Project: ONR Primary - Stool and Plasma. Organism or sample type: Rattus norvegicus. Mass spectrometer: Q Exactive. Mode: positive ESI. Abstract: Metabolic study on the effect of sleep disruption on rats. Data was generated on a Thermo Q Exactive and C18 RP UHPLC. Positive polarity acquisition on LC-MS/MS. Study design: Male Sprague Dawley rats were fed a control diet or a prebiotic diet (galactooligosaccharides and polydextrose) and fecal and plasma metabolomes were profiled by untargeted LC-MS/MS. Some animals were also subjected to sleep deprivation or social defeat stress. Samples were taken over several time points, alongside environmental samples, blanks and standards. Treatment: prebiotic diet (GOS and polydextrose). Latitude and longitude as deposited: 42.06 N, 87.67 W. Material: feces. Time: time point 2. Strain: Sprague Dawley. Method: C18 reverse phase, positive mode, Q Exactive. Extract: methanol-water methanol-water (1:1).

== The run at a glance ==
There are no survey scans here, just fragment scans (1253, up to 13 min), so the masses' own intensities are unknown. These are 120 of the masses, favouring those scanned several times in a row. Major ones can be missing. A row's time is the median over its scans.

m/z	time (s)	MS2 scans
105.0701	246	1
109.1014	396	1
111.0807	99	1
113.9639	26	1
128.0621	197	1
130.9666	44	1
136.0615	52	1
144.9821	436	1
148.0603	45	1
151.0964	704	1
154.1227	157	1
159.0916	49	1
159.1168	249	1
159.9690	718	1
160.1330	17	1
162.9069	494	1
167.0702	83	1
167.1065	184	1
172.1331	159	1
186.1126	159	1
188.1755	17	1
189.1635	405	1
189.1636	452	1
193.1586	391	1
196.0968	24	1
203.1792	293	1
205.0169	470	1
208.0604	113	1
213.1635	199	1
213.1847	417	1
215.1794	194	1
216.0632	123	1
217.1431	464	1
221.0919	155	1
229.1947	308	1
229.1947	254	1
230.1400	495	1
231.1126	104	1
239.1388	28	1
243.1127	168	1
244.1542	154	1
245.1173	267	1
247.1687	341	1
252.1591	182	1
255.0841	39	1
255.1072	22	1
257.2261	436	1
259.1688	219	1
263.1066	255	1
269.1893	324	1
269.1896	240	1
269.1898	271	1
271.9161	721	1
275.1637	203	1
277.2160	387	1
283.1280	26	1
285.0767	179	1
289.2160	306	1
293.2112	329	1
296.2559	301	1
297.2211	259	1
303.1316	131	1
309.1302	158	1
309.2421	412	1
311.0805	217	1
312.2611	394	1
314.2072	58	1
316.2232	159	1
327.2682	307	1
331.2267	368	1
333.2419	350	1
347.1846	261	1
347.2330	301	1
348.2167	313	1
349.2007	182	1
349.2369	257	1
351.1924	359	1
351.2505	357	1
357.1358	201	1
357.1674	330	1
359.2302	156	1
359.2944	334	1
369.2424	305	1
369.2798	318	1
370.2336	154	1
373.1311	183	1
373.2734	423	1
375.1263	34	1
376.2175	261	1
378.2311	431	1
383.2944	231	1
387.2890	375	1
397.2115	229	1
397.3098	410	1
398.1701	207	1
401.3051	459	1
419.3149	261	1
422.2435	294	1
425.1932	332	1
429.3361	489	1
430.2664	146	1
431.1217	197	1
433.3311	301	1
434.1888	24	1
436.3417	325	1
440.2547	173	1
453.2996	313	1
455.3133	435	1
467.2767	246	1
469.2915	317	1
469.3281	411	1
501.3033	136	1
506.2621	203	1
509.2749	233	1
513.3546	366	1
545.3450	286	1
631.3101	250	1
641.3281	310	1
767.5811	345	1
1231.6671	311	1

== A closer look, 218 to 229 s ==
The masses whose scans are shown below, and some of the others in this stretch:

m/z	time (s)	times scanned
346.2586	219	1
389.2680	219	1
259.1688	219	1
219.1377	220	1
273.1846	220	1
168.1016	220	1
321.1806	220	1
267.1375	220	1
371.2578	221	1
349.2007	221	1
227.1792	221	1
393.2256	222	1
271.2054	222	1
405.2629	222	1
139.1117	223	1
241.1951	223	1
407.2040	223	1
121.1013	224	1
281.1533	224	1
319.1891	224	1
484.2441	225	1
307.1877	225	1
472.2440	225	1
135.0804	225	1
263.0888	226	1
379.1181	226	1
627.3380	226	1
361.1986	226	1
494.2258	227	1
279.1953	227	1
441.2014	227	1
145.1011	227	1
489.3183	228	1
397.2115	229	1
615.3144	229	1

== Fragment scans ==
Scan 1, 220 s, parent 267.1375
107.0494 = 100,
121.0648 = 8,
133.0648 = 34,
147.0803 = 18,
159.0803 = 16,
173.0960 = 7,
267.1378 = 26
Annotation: Likely formula C18H18O2 ([M+H]+, ion C18H19O2+).
Ranked candidates for C18H18O2 [M+H]+:
- 0.08 4b,5,6,10b,11,12-hexahydrochrysene-2,8-diol, Oc1ccc2c(c1)CCC1c3ccc(O)cc3CCC21
- 0.05 Oc1ccc2c(c1)CCC1(C2)Cc2ccc(O)cc2C1
- 0.04 Oc1ccc2c(c1)CC1(CC2)Cc2ccc(O)cc2C1
- 0.83 not listed
Annotated peaks:
- 107.0494 C7H7O+ (C11H12O lost)
- 121.0648 C8H9O+ (C10H10O lost)
- 133.0648 C9H9O+ (C9H10O lost)
- 147.0803 C10H11O+ (C8H8O lost)
- 159.0803 C11H11O+ (C7H8O lost)
- 173.0960 C12H13O+ (C6H6O lost)
- 267.1378 C18H19O2+ (precursor)

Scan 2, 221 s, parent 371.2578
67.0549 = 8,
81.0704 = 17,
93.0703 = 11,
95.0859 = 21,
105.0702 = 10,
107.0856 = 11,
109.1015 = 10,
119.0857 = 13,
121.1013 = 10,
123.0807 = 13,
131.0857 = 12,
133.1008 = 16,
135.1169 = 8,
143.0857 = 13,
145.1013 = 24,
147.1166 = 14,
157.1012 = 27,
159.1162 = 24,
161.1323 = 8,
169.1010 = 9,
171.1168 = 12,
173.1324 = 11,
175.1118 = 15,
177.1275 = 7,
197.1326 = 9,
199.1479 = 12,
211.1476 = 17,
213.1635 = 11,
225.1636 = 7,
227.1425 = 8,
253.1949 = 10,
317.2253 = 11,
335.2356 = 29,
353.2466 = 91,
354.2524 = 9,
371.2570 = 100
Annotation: Composition C24H35O3+; not identified further.
Ranked candidates for C24H34O3 [M+H]+:
- 0.05 CC(CCC(=O)O)C1CCC2C3C(=O)C=C4C=CCCC4(C)C3CCC12C (in silico)
- 0.05 3-Oxo-5beta-chola-7,9(11)-dien-24-oic Acid, CC(CCC(=O)O)C1CCC2C3=CCC4CC(=O)CCC4(C)C3=CCC21C
- 0.90 not listed
Annotated peaks:
- 67.0549 C5H7+
- 81.0704 C6H9+
- 93.0703 C7H9+
- 95.0859 C7H11+
- 105.0702 C8H9+
- 107.0856 C8H11+
- 109.1015 C8H13+
- 119.0857 C9H11+
- 121.1013 C9H13+
- 123.0807 C8H11O+
- 131.0857 C10H11+
- 133.1008 C10H13+
- 135.1169 C10H15+
- 143.0857 C11H11+
- 145.1013 C11H13+
- 147.1166 C11H15+
- 157.1012 C12H13+
- 159.1162 C12H15+
- 161.1323 C12H17+
- 169.1010 C13H13+
- 171.1168 C13H15+
- 173.1324 C13H17+ (C11H18O3 lost)
- 175.1118 C12H15O+ (C12H20O2 lost)
- 177.1275 C12H17O+ (C12H18O2 lost)
- 197.1326 C15H17+ (C9H18O3 lost)
- 199.1479 C15H19+ (C9H16O3 lost)
- 211.1476 C16H19+ (C8H16O3 lost)
- 213.1635 C16H21+ (C8H14O3 lost)
- 225.1636 C17H21+ (C7H14O3 lost)
- 227.1425 C16H19O+ (C8H16O2 lost)
- 253.1949 C19H25+ (C5H10O3 lost)
- 371.2570 C24H35O3+ (precursor)

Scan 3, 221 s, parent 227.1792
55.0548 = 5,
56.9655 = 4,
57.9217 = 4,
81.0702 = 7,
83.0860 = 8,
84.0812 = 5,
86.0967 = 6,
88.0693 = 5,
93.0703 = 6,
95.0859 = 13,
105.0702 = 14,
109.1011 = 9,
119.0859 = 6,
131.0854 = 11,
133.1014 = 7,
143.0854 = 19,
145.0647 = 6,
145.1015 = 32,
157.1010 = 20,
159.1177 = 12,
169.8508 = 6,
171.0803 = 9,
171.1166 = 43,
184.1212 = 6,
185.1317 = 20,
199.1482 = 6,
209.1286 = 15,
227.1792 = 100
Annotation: Losses from the precursor: C2H4 to 199.1482, C3H6 to 185.1317, C4H8 to 171.1166, C5H8 to 159.1177. Fragments with one fitting formula: 171.1166 C13H15+, 157.1010 C12H13+, 145.1015 C11H13+, 143.0854 C11H11+, 133.1014 C10H13+, 131.0854 C10H11+, 119.0859 C9H11+, 109.1011 C8H13+, 105.0702 C8H9+, 95.0859 C7H11+, 93.0703 C7H9+, 83.0860 C6H11+, 81.0702 C6H9+. No formula scored well. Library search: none.

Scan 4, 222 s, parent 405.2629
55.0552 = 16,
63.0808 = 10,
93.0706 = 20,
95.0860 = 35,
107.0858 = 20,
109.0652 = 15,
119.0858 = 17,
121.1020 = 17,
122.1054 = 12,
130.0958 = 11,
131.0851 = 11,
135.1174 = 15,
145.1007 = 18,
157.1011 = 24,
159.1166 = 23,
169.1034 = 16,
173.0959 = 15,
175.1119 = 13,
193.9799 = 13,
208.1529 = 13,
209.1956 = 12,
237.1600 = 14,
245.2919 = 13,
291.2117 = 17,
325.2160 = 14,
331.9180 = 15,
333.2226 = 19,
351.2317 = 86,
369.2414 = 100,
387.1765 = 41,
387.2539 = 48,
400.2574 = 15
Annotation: Likely formula C24H36O5 ([M+H]+, ion C24H37O5+). Likely class: Steroids and steroid derivatives.
Ranked candidates for C24H36O5 [M+H]+:
- 0.20 2beta,3beta-Dihydroxy-6-oxo-5alpha-chol-7-en-24-oic acid, CC(CCC(=O)O)C1CCC2C3=CC(=O)C4CC(O)C(O)CC4(C)C3CCC21C
- 0.16 6,7-diketolithocholic acid, CC(CCC(=O)O)C1CCC2C3C(=O)C(=O)C4CC(O)CCC4(C)C3CCC12C
- 0.05 3alpha-Hydroxy-1,7-dioxo-5beta-cholan-24-oic Acid, CC(CCC(=O)O)C1CCC2C3C(=O)CC4CC(O)CC(=O)C4(C)C3CCC12C
- 0.04 7alpha,12alpha-dihydroxy-3-oxochol-4-en-24-oate, CC(CCC(=O)O)C1CCC2C3C(O)CC4=CC(=O)CCC4(C)C3CC(O)C12C
- 0.55 not listed
Annotated peaks:
- 55.0552 C4H7+
- 93.0706 C7H9+
- 95.0860 C7H11+
- 107.0858 C8H11+
- 109.0652 C7H9O+
- 119.0858 C9H11+
- 121.1020 C9H13+
- 131.0851 C10H11+
- 135.1174 C10H15+
- 145.1007 C11H13+
- 157.1011 C12H13+
- 159.1166 C12H15+
- 173.0959 C12H13O+
- 175.1119 C12H15O+
- 291.2117 C22H27+
- 325.2160 C22H29O2+
- 333.2226 C24H29O+
- 351.2317 C24H31O2+ (3 H2O lost)
- 387.2539 C24H35O4+ (H2O lost)

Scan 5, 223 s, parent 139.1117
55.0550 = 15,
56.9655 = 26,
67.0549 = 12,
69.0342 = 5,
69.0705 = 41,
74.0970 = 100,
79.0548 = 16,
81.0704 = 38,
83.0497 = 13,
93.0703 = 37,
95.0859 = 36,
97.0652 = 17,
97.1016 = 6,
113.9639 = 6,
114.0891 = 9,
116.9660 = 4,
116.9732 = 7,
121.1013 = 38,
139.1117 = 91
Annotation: Composition C9H15O+; not identified further.
Ranked candidates:
- 0.10 Trans,cis-2,6-Nonadienal, CCC=CCCC=CC=O as [M+H]+
- 0.05 4-Hydroxynonenal, CCCCCC(O)C=CC=O as [M+H-H2O]+
- 0.03 2-prop-2-enylcyclohexan-1-one, C=CCC1CCCCC1=O as [M+H]+
- 0.82 not listed
Annotated peaks:
- 55.0550 C4H7+ (C5H8O lost)
- 67.0549 C5H7+ (C4H8O lost)
- 69.0342 C4H5O+ (C5H10 lost)
- 69.0705 C5H9+ (C4H6O lost)
- 79.0548 C6H7+ (C3H8O lost)
- 81.0704 C6H9+ (C3H6O lost)
- 83.0497 C5H7O+ (C4H8 lost)
- 93.0703 C7H9+ (C2H6O lost)
- 95.0859 C7H11+ (C2H4O lost)
- 97.0652 C6H9O+ (C3H6 lost)
- 97.1016 C7H13+ (C2H2O lost)
- 121.1013 C9H13+ (H2O lost)
- 139.1117 C9H15O+ (precursor)

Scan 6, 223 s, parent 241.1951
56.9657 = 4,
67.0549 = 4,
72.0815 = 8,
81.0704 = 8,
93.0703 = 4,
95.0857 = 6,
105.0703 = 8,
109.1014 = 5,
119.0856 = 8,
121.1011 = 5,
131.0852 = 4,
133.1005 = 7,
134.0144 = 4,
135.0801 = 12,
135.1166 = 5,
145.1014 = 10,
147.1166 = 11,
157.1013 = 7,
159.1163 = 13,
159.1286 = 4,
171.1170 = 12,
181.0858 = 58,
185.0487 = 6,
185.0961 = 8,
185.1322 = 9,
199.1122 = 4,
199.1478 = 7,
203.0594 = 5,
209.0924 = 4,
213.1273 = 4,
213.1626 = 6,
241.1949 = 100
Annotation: Best ion formula, uncertain: C18H25+.
Ranked candidates:
- 0.28 19 norandrosterone, CC12CCC3C4CCC(O)CC4CCC3C1CCC2=O as [M+H-2H2O]+
- 0.08 CC1=C2CCC3C4=C(CCC3C2CC1)CC(O)CC4 as [M+H-H2O]+
- 0.03 C=C1C=C2CCCC3CC=CC4(C1C4(C)C)C23C as [M+H]+
- 0.03 CC12CCC3C4=C(CCCC4)CCC3C1CCC2=O as [M+H-H2O]+
- 0.58 not listed
Annotated peaks:
- 67.0549 C5H7+ (C13H18 lost)
- 81.0704 C6H9+ (C12H16 lost)
- 93.0703 C7H9+ (C11H16 lost)
- 95.0857 C7H11+ (C11H14 lost)
- 105.0703 C8H9+ (C10H16 lost)
- 109.1014 C8H13+ (C10H12 lost)
- 119.0856 C9H11+ (C9H14 lost)
- 121.1011 C9H13+ (C9H12 lost)
- 131.0852 C10H11+ (C8H14 lost)
- 133.1005 C10H13+ (C8H12 lost)
- 135.1166 C10H15+ (C8H10 lost)
- 145.1014 C11H13+ (C7H12 lost)
- 147.1166 C11H15+ (C7H10 lost)
- 157.1013 C12H13+ (C6H12 lost)
- 159.1163 C12H15+ (C6H10 lost)
- 171.1170 C13H15+ (C5H10 lost)
- 185.1322 C14H17+ (C4H8 lost)
- 199.1478 C15H19+ (C3H6 lost)
- 241.1949 C18H25+ (precursor)

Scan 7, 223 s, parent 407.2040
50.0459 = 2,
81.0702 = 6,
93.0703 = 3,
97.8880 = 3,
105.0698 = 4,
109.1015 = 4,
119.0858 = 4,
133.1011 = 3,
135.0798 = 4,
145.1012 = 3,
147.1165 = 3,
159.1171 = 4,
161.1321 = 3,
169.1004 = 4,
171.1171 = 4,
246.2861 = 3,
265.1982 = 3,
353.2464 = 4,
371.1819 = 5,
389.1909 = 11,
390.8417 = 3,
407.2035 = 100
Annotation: Best ion formula, uncertain: C20H32NaO7+.
Annotated peaks:
- 81.0702 C6H9+
- 93.0703 C7H9+
- 105.0698 C8H9+
- 109.1015 C8H13+
- 119.0858 C9H11+
- 133.1011 C10H13+
- 135.0798 C9H11O+
- 145.1012 C11H13+
- 147.1165 C11H15+
- 159.1171 C12H15+
- 161.1321 C12H17+
- 169.1004 C13H13+
- 171.1171 C13H15+
- 407.2035 C20H32NaO7+ (precursor)

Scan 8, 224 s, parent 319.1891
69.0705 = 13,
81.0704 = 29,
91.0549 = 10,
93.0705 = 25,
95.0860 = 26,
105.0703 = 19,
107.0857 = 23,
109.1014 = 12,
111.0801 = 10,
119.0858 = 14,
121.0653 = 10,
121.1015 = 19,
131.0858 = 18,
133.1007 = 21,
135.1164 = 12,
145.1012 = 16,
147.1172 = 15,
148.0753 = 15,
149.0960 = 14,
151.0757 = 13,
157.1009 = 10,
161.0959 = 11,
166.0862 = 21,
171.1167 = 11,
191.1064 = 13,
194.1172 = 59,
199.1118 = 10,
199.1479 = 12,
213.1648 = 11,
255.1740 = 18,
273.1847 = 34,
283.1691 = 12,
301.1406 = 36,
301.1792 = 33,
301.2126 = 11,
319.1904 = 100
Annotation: Best ion formula, uncertain: C19H27O4+. A better scan would help confirm this.
Annotated peaks:
- 69.0705 C5H9+
- 81.0704 C6H9+
- 91.0549 C7H7+
- 93.0705 C7H9+
- 95.0860 C7H11+
- 105.0703 C8H9+
- 107.0857 C8H11+
- 109.1014 C8H13+
- 111.0801 C7H11O+
- 119.0858 C9H11+
- 121.0653 C8H9O+ (C11H18O3 lost)
- 121.1015 C9H13+ (C10H14O4 lost)
- 131.0858 C10H11+ (C9H16O4 lost)
- 133.1007 C10H13+ (C9H14O4 lost)
- 135.1164 C10H15+ (C9H12O4 lost)
- 145.1012 C11H13+ (C8H14O4 lost)
- 147.1172 C11H15+ (C8H12O4 lost)
- 149.0960 C10H13O+ (C9H14O3 lost)
- 151.0757 C9H11O2+ (C10H16O2 lost)
- 157.1009 C12H13+ (C7H14O4 lost)
- 161.0959 C11H13O+ (C8H14O3 lost)
- 171.1167 C13H15+ (C6H12O4 lost)
- 191.1064 C12H15O2+ (C7H12O2 lost)
- 199.1118 C14H15O+ (C5H12O3 lost)
- 199.1479 C15H19+ (C4H8O4 lost)
- 213.1648 C16H21+ (C3H6O4 lost)
- 255.1740 C18H23O+ (CH2O2 + H2O lost)
- 273.1847 C18H25O2+ (CH2O2 lost)
- 283.1691 C19H23O2+ (2 H2O lost)
- 301.1792 C19H25O3+ (H2O lost)
- 319.1904 C19H27O4+ (precursor)

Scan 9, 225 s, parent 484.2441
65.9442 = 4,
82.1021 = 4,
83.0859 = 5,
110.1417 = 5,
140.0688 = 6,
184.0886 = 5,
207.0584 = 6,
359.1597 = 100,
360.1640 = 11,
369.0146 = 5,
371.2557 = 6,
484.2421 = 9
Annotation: Best ion formula, uncertain: C26H34N3O6+. A better scan would help confirm this.
Annotated peaks:
- 83.0859 C6H11+
- 359.1597 C19H23N2O5+ (C7H11NO lost)
- 484.2421 C26H34N3O6+ (precursor)

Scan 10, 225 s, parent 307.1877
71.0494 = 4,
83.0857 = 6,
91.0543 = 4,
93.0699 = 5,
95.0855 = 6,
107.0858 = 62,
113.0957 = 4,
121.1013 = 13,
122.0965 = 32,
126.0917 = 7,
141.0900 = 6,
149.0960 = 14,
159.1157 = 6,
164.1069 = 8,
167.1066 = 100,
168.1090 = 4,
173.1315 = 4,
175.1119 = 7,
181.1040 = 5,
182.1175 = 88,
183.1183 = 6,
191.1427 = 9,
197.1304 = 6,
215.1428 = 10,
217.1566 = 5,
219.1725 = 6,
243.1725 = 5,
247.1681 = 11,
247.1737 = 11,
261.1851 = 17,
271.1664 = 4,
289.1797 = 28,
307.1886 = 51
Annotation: Losses from the precursor: C2H4O2 to 247.1681. Fragments with one fitting formula: 126.0917 C7H12NO+, 122.0965 C8H12N+, 121.1013 C9H13+, 107.0858 C8H11+, 95.0855 C7H11+, 83.0857 C6H11+. No formula scored well. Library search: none.

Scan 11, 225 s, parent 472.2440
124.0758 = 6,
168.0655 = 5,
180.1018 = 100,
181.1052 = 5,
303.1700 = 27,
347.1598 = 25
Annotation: Fragments with one fitting formula: 168.0655 C8H10NO3+, 124.0758 C7H10NO+. Tentative formulas, best first: C25H34N3O6+, score 0.48. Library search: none.

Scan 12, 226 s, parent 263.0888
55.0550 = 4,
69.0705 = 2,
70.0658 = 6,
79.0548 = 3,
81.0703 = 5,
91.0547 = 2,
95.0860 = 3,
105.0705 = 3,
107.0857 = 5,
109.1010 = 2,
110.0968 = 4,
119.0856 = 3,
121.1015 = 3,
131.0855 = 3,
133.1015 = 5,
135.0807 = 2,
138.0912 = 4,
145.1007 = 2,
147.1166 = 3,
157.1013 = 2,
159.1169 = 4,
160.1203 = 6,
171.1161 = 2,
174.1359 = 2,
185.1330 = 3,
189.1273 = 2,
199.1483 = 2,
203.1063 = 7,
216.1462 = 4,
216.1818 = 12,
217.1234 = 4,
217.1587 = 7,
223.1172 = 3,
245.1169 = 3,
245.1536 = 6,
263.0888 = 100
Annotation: Fragments with one fitting formula: 135.0807 C9H11O+, 133.1015 C10H13+, 131.0855 C10H11+, 121.1015 C9H13+, 119.0856 C9H11+, 110.0968 C7H12N+, 109.1010 C8H13+, 107.0857 C8H11+, 105.0705 C8H9+, 95.0860 C7H11+, 91.0547 C7H7+, 81.0703 C6H9+. No formula scored well. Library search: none.

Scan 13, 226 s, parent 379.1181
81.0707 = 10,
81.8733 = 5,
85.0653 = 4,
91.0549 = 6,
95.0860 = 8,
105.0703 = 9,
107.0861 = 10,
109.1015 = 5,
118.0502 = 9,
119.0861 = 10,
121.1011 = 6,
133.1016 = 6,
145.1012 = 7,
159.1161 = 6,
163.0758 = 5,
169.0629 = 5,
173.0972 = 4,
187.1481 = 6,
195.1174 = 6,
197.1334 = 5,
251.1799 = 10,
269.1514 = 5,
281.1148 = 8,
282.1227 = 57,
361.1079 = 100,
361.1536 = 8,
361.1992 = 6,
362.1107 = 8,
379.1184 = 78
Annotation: Losses from the precursor: H2O to 361.1079. Fragments with one fitting formula: 145.1012 C11H13+, 133.1016 C10H13+, 121.1011 C9H13+, 119.0861 C9H11+, 118.0502 C4H8NO3+, 109.1015 C8H13+, 107.0861 C8H11+, 105.0703 C8H9+, 95.0860 C7H11+. Tentative formulas, best first: C17H24NaO6S+, score 0.16. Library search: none.

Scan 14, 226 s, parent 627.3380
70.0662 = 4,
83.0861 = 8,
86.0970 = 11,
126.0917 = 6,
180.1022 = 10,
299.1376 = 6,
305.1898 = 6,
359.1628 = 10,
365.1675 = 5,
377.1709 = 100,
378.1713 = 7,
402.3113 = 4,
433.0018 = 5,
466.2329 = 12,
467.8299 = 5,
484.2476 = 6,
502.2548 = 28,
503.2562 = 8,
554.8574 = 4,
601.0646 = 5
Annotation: Best ion formula, uncertain: C33H47N4O8+.
Annotated peaks:
- 70.0662 C4H8N+
- 83.0861 C6H11+
- 86.0970 C5H12N+
- 126.0917 C7H12NO+
- 180.1022 C10H14NO2+
- 305.1898 C22H25O+
- 365.1675 C13H25N4O8+
- 377.1709 C19H25N2O6+
- 402.3113 C24H40N3O2+
- 466.2329 C26H32N3O5+ (C7H15NO3 lost)
- 484.2476 C31H34NO4+
- 502.2548 C26H36N3O7+ (C7H11NO lost)

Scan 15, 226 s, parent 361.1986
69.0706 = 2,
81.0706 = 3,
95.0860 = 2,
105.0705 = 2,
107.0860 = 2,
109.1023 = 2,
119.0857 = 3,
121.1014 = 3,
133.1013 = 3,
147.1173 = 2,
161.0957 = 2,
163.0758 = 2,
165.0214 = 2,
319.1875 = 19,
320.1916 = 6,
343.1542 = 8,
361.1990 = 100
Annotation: Best ion formula, uncertain: C19H30NaO5+. Another ion of the same compound would help confirm this.
Annotated peaks:
- 69.0706 C5H9+
- 81.0706 C6H9+
- 95.0860 C7H11+
- 105.0705 C8H9+
- 107.0860 C8H11+
- 109.1023 C8H13+
- 119.0857 C9H11+
- 121.1014 C9H13+
- 133.1013 C10H13+
- 147.1173 C11H15+
- 161.0957 C11H13O+
- 163.0758 C10H11O2+ (C9H19NaO3 lost)
- 319.1875 C17H28NaO4+ (C2H2O lost)
- 361.1990 C19H30NaO5+ (precursor)

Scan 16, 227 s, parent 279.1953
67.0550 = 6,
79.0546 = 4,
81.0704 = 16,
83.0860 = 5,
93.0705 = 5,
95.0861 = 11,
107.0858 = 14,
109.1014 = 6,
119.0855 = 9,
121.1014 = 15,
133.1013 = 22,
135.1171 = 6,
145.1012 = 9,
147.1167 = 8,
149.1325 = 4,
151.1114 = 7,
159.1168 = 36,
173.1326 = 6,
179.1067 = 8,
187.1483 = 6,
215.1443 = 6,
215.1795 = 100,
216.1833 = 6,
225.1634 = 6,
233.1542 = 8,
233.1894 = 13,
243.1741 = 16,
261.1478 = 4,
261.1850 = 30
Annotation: Level 3: related to the [M+H]+ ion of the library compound, CC(C)=CCCC(C)C1CCC(C)C12CC=C(C(=O)O)C(O)C2, with -C3H6 (-42.0470 Da). Formula C17H26O3, [M+H]+. Treat the relationship as a lead only.
Annotated peaks:
- 67.0550 C5H7+
- 79.0546 C6H7+
- 81.0704 C6H9+ (C11H18O3 lost)
- 83.0860 C6H11+ (C11H16O3 lost)
- 93.0705 C7H9+ (C10H18O3 lost)
- 95.0861 C7H11+ (C10H16O3 lost)
- 107.0858 C8H11+ (C9H16O3 lost)
- 109.1014 C8H13+ (C9H14O3 lost)
- 119.0855 C9H11+ (C8H16O3 lost)
- 121.1014 C9H13+ (C8H14O3 lost)
- 133.1013 C10H13+ (C7H14O3 lost)
- 135.1171 C10H15+ (C7H12O3 lost)
- 145.1012 C11H13+ (C6H14O3 lost)
- 147.1167 C11H15+ (C6H12O3 lost)
- 149.1325 C11H17+ (C6H10O3 lost)
- 159.1168 C12H15+ (C5H12O3 lost)
- 173.1326 C13H17+ (C4H10O3 lost)
- 179.1067 C11H15O2+ (C6H12O lost)
- 187.1483 C14H19+ (C3H8O3 lost)
- 215.1795 C16H23+ (CH2O2 + H2O lost)
- 225.1634 C17H21+ (3 H2O lost)
- 233.1542 C15H21O2+ (C2H6O lost)
- 243.1741 C17H23O+ (2 H2O lost)
- 261.1850 C17H25O2+ (H2O lost)

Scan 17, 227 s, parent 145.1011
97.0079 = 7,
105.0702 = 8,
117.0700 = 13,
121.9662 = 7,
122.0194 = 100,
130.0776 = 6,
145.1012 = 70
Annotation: Composition C11H13+; not identified further. Possibly formed in the source. Much of the strong signal is not assigned to this ion.

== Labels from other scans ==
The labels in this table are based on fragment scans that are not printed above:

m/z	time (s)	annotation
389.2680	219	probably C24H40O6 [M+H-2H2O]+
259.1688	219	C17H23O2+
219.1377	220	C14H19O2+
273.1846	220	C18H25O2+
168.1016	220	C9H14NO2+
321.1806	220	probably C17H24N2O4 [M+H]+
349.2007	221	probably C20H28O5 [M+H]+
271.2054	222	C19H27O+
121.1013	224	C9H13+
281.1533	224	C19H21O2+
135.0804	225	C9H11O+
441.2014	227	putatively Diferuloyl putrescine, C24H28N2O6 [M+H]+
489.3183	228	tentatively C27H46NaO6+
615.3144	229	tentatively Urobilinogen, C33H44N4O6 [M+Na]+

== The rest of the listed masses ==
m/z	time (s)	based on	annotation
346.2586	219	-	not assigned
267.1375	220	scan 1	probably C18H18O2 [M+H]+
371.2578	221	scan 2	C24H35O3+
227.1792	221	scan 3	not assigned
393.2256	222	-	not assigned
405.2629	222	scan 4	probably C24H36O5 [M+H]+
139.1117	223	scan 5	C9H15O+
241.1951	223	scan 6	tentatively C18H25+
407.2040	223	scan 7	tentatively C20H32NaO7+
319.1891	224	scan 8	tentatively C19H27O4+
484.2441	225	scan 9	tentatively C26H34N3O6+
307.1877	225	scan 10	not assigned
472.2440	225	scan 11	not assigned
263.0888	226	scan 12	not assigned
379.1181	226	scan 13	not assigned
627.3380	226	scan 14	tentatively C33H47N4O8+
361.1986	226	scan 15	tentatively C19H30NaO5+
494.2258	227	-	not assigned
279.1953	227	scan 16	probably C17H26O3 [M+H]+
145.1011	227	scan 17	probably C11H13+ (the spectrum may be mixed)
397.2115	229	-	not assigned